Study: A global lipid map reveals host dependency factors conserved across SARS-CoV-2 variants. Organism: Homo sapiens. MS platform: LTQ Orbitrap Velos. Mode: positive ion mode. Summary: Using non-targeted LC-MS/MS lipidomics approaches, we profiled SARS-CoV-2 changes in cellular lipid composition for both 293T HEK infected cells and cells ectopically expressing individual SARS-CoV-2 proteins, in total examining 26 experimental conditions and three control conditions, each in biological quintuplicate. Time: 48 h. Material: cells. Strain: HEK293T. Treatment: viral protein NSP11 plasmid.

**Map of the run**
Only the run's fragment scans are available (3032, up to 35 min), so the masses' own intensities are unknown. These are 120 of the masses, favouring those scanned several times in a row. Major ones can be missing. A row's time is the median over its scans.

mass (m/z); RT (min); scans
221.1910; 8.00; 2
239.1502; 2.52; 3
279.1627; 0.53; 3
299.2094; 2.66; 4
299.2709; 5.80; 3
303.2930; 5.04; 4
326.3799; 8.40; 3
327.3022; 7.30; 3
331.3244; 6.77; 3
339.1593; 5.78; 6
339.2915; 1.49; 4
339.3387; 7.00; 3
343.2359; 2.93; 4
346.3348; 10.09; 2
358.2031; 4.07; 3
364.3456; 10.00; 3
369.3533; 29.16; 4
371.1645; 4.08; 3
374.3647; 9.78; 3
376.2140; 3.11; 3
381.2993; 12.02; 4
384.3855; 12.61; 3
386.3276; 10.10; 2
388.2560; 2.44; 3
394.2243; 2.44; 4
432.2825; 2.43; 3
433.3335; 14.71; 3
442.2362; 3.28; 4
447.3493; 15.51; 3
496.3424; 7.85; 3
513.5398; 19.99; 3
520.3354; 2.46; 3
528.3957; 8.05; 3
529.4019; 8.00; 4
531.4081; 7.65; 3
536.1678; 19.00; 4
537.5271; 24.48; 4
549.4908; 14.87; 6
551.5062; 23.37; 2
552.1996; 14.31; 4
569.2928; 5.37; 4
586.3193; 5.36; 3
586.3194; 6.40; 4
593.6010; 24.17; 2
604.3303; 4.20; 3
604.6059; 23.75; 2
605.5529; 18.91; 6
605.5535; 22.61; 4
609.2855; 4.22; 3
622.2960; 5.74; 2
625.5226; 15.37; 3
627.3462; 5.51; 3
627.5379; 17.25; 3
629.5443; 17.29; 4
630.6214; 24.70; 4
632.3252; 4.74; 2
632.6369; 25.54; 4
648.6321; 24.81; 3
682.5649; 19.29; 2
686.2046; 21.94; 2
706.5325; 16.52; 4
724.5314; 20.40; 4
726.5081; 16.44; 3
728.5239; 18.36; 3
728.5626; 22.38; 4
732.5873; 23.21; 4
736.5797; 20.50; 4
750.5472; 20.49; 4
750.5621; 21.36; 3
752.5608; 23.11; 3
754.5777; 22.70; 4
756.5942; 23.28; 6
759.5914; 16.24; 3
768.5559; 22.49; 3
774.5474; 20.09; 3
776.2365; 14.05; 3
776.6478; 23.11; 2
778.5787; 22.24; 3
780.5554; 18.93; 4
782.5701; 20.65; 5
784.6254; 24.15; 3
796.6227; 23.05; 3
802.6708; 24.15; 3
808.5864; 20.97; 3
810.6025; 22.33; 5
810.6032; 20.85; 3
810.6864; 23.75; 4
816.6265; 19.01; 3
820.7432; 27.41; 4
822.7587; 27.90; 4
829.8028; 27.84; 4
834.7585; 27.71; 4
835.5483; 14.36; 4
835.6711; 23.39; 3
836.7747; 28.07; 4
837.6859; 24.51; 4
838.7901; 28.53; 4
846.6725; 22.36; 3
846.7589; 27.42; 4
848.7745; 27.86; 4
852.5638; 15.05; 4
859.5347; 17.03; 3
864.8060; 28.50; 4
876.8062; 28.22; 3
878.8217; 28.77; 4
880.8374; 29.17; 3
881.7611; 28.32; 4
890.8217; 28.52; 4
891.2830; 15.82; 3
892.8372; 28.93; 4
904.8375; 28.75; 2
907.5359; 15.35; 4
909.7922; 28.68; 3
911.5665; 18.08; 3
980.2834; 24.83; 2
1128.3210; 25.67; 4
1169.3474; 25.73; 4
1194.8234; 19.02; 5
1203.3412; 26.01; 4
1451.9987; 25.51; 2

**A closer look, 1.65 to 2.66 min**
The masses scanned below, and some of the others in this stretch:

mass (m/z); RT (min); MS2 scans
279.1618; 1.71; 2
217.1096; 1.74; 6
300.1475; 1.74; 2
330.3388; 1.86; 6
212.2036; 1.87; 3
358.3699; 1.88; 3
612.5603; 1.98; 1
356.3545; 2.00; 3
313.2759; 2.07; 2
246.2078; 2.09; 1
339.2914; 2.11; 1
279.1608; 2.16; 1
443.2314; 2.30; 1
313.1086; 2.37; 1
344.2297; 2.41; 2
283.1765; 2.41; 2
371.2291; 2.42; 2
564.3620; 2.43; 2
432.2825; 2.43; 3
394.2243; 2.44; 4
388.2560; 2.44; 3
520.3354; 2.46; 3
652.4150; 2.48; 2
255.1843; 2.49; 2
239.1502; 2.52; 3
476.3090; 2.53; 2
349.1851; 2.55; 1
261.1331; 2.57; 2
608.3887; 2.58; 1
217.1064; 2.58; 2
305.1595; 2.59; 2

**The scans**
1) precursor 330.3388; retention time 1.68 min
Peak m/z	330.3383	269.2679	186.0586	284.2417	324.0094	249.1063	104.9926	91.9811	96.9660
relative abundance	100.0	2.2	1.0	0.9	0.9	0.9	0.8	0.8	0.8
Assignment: Composition C20H44NO2+; not identified further. This scan alone may not settle the call.

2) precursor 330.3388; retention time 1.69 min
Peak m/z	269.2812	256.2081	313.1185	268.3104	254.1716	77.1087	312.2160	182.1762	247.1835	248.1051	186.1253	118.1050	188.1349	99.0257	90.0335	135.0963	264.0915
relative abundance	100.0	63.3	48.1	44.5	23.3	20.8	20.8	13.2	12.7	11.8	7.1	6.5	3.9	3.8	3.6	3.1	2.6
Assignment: Composition C20H44NO2+; not identified further. This scan alone may not settle the call. Much of the strong signal is not assigned to this ion.

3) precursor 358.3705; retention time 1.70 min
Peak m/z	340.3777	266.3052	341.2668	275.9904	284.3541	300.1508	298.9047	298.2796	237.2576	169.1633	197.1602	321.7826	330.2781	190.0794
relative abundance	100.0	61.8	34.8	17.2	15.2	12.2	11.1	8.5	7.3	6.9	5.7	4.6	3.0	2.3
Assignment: Tentative composition C22H48NO2+. This scan alone may not settle the call. Much of the strong signal is not assigned to this ion.

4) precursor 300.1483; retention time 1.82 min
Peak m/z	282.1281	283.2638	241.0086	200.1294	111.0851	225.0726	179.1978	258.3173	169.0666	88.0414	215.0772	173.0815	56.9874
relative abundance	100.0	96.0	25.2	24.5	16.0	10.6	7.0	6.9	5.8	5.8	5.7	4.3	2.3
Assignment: Tentative composition C14H23ClN3O2+. This scan alone may not settle the call. Much of the strong signal is not assigned to this ion.

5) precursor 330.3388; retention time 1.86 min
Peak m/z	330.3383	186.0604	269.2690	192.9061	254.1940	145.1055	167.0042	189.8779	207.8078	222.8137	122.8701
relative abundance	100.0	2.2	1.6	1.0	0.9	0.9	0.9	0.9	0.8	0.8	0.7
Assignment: Composition C20H44NO2+; not identified further. This scan alone may not settle the call.

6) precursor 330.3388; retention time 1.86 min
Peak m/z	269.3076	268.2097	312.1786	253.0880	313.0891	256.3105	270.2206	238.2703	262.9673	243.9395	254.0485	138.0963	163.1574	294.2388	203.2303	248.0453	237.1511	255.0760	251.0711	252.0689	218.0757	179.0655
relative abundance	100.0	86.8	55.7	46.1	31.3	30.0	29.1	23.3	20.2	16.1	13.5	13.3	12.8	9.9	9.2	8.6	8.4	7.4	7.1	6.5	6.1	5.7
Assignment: Composition C20H44NO2+; not identified further. This scan alone may not settle the call. Much of the strong signal is not assigned to this ion.

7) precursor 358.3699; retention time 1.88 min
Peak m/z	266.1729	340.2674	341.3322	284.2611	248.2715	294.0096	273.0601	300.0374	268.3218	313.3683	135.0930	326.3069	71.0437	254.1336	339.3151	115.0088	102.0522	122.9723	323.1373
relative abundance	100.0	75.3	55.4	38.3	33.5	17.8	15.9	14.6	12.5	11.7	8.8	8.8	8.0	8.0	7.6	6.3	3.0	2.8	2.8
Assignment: Tentative composition C22H48NO2+. Much of the strong signal is not assigned to this ion.

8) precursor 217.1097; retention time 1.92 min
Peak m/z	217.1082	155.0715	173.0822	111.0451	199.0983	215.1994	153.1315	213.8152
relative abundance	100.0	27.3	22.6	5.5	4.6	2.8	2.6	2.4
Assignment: Mass differences fit H2O to 199.0983. Small ions: 173.0822 C8H13O4+, 155.0715 C8H11O3+, 111.0451 C6H7O2+.

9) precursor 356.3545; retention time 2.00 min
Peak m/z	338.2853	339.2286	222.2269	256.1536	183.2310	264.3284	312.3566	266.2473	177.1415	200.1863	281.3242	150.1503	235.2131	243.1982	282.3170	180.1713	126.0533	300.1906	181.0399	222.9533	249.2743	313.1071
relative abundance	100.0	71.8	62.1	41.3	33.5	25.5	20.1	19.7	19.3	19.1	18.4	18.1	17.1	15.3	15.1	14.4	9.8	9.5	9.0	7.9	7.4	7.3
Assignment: Tentative composition C22H46NO2+. This scan alone may not settle the call. Much of the strong signal is not assigned to this ion.

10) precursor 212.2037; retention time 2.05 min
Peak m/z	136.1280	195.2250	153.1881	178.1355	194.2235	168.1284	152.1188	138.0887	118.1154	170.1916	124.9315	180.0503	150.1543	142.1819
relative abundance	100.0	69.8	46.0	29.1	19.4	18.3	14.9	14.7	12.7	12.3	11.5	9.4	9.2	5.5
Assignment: Small ions: 170.1916 C11H24N+.

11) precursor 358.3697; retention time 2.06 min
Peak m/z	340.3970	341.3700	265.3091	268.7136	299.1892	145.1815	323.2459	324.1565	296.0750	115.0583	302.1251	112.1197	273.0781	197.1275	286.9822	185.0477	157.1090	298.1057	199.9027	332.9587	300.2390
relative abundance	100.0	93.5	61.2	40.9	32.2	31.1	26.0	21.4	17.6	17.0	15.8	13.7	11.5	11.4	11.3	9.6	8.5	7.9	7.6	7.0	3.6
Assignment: Tentative composition C22H48NO2+. This scan alone may not settle the call. Much of the strong signal is not assigned to this ion.

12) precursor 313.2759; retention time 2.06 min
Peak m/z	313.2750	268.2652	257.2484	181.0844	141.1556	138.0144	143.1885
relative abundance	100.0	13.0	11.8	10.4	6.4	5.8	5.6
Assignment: Tentative composition C19H37O3+. This scan alone may not settle the call.

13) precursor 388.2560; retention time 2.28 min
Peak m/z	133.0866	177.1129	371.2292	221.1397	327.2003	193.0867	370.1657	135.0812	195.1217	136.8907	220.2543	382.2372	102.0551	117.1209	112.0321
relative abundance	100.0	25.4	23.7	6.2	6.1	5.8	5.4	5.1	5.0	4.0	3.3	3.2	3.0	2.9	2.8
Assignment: [M+NH4]+ of C16H34O9, probably Octaethylene glycol, OCCOCCOCCOCCOCCOCCOCCOCCO.
Annotated peaks: 133.0866 = C6H13O3+; 135.0812 = C9H11O+; 177.1129 = C8H17O4+; 193.0867 = C11H13O3+; 371.2292 = C16H35O9+ loss of NH3
Candidates for C16H34O9 [M+NH4]+, with the chance of each: Octaethylene glycol, OCCOCCOCCOCCOCCOCCOCCOCCO, p=0.90; something else, p=0.10

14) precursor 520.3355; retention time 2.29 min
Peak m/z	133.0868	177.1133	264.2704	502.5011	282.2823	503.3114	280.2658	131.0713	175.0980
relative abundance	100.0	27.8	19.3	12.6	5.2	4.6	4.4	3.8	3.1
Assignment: [M+NH4]+ of C22H46O12, probably undecaethylene glycol, OCCOCCOCCOCCOCCOCCOCCOCCOCCOCCOCCO.
Annotated peaks: 133.0868 = C6H13O3+; 177.1133 = C8H17O4+; 264.2704 = C18H34N+; 280.2658 = C18H34NO+
Candidates for C22H46O12 [M+NH4]+, with the chance of each: undecaethylene glycol, OCCOCCOCCOCCOCCOCCOCCOCCOCCOCCOCCO, p=0.84; something else, p=0.16

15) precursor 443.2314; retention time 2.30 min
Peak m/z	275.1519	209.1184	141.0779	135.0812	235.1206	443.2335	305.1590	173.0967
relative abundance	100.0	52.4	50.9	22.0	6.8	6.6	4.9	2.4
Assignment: Formula candidates: C23H31N4O5+ 0.83. The first would be C23H30N4O5 as [M+H]+. Under C23H31N4O5+: assigned ions: 275.1519 C14H19N4O2+, 235.1206 C11H15N4O2+, 209.1184 C12H17O3+, 141.0779 C5H9N4O+, 135.0812 C9H11O+.

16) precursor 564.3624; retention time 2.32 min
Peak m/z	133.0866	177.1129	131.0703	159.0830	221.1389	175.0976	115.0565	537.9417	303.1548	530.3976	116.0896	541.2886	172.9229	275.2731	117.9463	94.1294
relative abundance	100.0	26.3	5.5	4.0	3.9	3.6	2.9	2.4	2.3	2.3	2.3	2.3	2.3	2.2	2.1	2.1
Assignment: [M+NH4]+ of C24H50O13, probably dodecaethylene glycol, OCCOCCOCCOCCOCCOCCOCCOCCOCCOCCOCCOCCO. This scan alone may not settle the call.
Annotated peaks: 131.0703 = C6H11O3+; 133.0866 = C6H13O3+; 177.1129 = C8H17O4+
Candidates for C24H50O13 [M+NH4]+, with the chance of each: dodecaethylene glycol, OCCOCCOCCOCCOCCOCCOCCOCCOCCOCCOCCOCCO, p=0.72; OCCOCCOCCOCCOCCOCCCCOCCOCCOCCOCCOCCOO, p=0.03; something else, p=0.25

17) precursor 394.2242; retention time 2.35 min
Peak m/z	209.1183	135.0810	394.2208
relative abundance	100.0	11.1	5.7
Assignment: Tentative composition C21H32NO6+.
Annotated peaks: 135.0810 = C9H11O+; 209.1183 = C12H17O3+; 394.2208 = precursor

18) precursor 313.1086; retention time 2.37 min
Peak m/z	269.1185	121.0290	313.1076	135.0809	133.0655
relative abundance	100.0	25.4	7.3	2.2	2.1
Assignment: Composition C18H17O5+; not identified further.
Annotated peaks: 121.0290 = C7H5O2+; 269.1185 = C17H17O3+ loss of CO2; 313.1076 = precursor

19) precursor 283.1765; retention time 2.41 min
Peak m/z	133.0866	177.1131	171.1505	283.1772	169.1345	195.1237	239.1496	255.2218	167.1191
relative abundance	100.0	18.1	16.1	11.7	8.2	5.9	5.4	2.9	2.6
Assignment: [M+H]+ of C12H26O7, probably Hexaethylene glycol, OCCOCCOCCOCCOCCOCCO. Likely class: Organooxygen compounds.
Annotated peaks: 133.0866 = C6H13O3+; 177.1131 = C8H17O4+; 195.1237 = C8H19O5+ loss of C4H8O2; 239.1496 = C10H23O6+ loss of C2H4O; 283.1772 = precursor
Candidates for C12H26O7 [M+H]+, with the chance of each: Hexaethylene glycol, OCCOCCOCCOCCOCCOCCO, p=0.87; something else, p=0.13

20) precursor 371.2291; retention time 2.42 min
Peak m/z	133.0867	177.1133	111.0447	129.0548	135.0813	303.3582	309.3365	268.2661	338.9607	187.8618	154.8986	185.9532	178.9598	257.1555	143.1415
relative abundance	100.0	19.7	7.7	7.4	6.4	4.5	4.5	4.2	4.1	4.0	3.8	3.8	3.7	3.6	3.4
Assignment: Comes out with scan 13, and the two masses fit one molecule, C16H34O9, as [M+NH4]+ there and [M+H]+ here. That would make the ion C16H35O9+.
Annotated peaks: 111.0447 = C6H7O2+; 129.0548 = C6H9O3+; 133.0867 = C6H13O3+; 135.0813 = C9H11O+; 177.1133 = C8H17O4+

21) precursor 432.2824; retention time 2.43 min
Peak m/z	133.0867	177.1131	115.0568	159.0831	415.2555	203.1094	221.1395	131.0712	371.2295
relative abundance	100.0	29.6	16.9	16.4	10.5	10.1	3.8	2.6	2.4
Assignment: [M+NH4]+ of C18H38O10, probably Nonaethylene glycol, OCCOCCOCCOCCOCCOCCOCCOCCOCCO.
Annotated peaks: 133.0867 = C6H13O3+; 177.1131 = C8H17O4+; 415.2555 = C18H39O10+ loss of NH3
Candidates for C18H38O10 [M+NH4]+, with the chance of each: Nonaethylene glycol, OCCOCCOCCOCCOCCOCCOCCOCCOCCO, p=0.90; something else, p=0.10

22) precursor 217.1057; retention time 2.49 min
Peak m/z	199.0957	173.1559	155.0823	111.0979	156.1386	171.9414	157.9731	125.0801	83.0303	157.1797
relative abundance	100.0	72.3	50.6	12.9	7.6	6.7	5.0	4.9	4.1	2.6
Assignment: Mass differences fit H2O to 199.0957. Small ions: 155.0823 C7H11N2O2+.

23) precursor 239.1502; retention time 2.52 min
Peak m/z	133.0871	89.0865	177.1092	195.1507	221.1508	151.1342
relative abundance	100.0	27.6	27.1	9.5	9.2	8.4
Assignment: [M+H]+ of C10H22O6; a weak lead is pentaethylene glycol, OCCOCCOCCOCCOCCO or something close to it.
Annotated peaks: 133.0871 = C6H13O3+
Candidates for C10H22O6 [M+H]+, with the chance of each: pentaethylene glycol, OCCOCCOCCOCCOCCO, p=0.28; something else, p=0.72

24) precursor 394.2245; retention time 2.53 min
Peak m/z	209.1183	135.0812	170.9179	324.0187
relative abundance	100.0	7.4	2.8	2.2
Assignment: Tentative composition C21H32NO6+. This scan alone may not settle the call.
Annotated peaks: 135.0812 = C9H11O+; 209.1183 = C12H17O3+

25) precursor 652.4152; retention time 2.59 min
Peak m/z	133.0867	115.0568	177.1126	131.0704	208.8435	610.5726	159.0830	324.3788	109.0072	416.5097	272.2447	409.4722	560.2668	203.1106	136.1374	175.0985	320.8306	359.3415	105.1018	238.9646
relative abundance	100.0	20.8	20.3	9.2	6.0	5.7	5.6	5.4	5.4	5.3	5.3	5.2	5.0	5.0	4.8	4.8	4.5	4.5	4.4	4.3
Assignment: [M+NH4]+ of C28H58O15, probably HO-PEG14-OH, OCCOCCOCCOCCOCCOCCOCCOCCOCCOCCOCCOCCOCCOCCO. This scan alone may not settle the call.
Annotated peaks: 131.0704 = C6H11O3+; 133.0867 = C6H13O3+; 175.0985 = C8H15O4+; 177.1126 = C8H17O4+
Candidates for C28H58O15 [M+NH4]+, with the chance of each: HO-PEG14-OH, OCCOCCOCCOCCOCCOCCOCCOCCOCCOCCOCCOCCOCCOCCO, p=0.72; something else, p=0.28

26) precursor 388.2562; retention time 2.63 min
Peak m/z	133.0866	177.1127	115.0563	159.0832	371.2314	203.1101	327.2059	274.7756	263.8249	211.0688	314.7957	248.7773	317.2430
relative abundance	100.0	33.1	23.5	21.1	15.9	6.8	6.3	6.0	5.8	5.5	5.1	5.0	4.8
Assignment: [M+NH4]+ of C16H34O9, probably Octaethylene glycol, OCCOCCOCCOCCOCCOCCOCCOCCO. This scan alone may not settle the call.
Annotated peaks: 133.0866 = C6H13O3+; 177.1127 = C8H17O4+
Candidates for C16H34O9 [M+NH4]+, with the chance of each: Octaethylene glycol, OCCOCCOCCOCCOCCOCCOCCOCCO, p=0.72; something else, p=0.28

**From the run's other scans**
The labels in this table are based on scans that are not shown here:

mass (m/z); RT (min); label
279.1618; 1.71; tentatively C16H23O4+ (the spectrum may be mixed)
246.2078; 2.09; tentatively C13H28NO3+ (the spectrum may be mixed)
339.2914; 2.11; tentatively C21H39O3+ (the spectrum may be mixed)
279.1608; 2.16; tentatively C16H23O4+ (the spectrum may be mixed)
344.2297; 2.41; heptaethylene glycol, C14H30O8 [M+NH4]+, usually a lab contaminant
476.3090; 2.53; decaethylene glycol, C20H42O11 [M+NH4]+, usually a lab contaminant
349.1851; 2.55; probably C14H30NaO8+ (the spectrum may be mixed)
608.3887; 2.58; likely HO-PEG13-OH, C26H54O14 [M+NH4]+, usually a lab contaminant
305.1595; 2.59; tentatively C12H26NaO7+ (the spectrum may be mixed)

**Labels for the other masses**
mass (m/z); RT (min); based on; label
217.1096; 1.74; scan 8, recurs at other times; no label (perhaps background, or a peak's tail)
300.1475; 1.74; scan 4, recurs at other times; tentatively C14H23ClN3O2+ (the spectrum may be mixed) (perhaps background, or a peak's tail)
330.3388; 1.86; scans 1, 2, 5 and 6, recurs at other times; probably C20H44NO2+ (perhaps background, or a peak's tail)
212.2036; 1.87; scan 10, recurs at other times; no label (perhaps background, or a peak's tail)
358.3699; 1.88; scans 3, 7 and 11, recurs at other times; tentatively C22H48NO2+ (the spectrum may be mixed) (perhaps background, or a peak's tail)
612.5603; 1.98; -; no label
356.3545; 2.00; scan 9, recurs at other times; tentatively C22H46NO2+ (the spectrum may be mixed) (perhaps background, or a peak's tail)
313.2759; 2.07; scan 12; tentatively C19H37O3+
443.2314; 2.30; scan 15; no label
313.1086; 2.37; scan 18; C18H17O5+
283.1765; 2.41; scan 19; likely Hexaethylene glycol, C12H26O7 [M+H]+, usually a lab contaminant
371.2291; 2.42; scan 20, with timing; probably [M+H]+ of the molecule that gives 388.2560 (likely Octaethylene glycol), usually a lab contaminant
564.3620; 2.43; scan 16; likely dodecaethylene glycol, C24H50O13 [M+NH4]+, usually a lab contaminant
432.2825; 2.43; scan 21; likely Nonaethylene glycol, C18H38O10 [M+NH4]+, usually a lab contaminant
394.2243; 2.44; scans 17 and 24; tentatively C21H32NO6+
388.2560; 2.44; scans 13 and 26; likely Octaethylene glycol, C16H34O9 [M+NH4]+, usually a lab contaminant
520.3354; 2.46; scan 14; likely undecaethylene glycol, C22H46O12 [M+NH4]+, usually a lab contaminant
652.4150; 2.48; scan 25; likely HO-PEG14-OH, C28H58O15 [M+NH4]+, usually a lab contaminant
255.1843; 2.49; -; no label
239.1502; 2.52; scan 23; tentatively pentaethylene glycol or an isomer, C10H22O6 [M+H]+, usually a lab contaminant
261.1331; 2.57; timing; probably [M+Na]+ of the molecule that gives 239.1502 (tentatively pentaethylene glycol or an isomer), usually a lab contaminant
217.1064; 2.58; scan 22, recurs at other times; no label (perhaps background, or a peak's tail)

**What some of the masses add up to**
- At 2.44 min, 2 masses probably come from one molecule, likely Octaethylene glycol (C16H34O9), usually a lab contaminant: 388.2560 [M+NH4]+ and 371.2291 [M+H]+.
- At 2.52 min, 2 masses probably come from one molecule, tentatively pentaethylene glycol or an isomer (C10H22O6), usually a lab contaminant: 239.1502 [M+H]+ and 261.1331 [M+Na]+.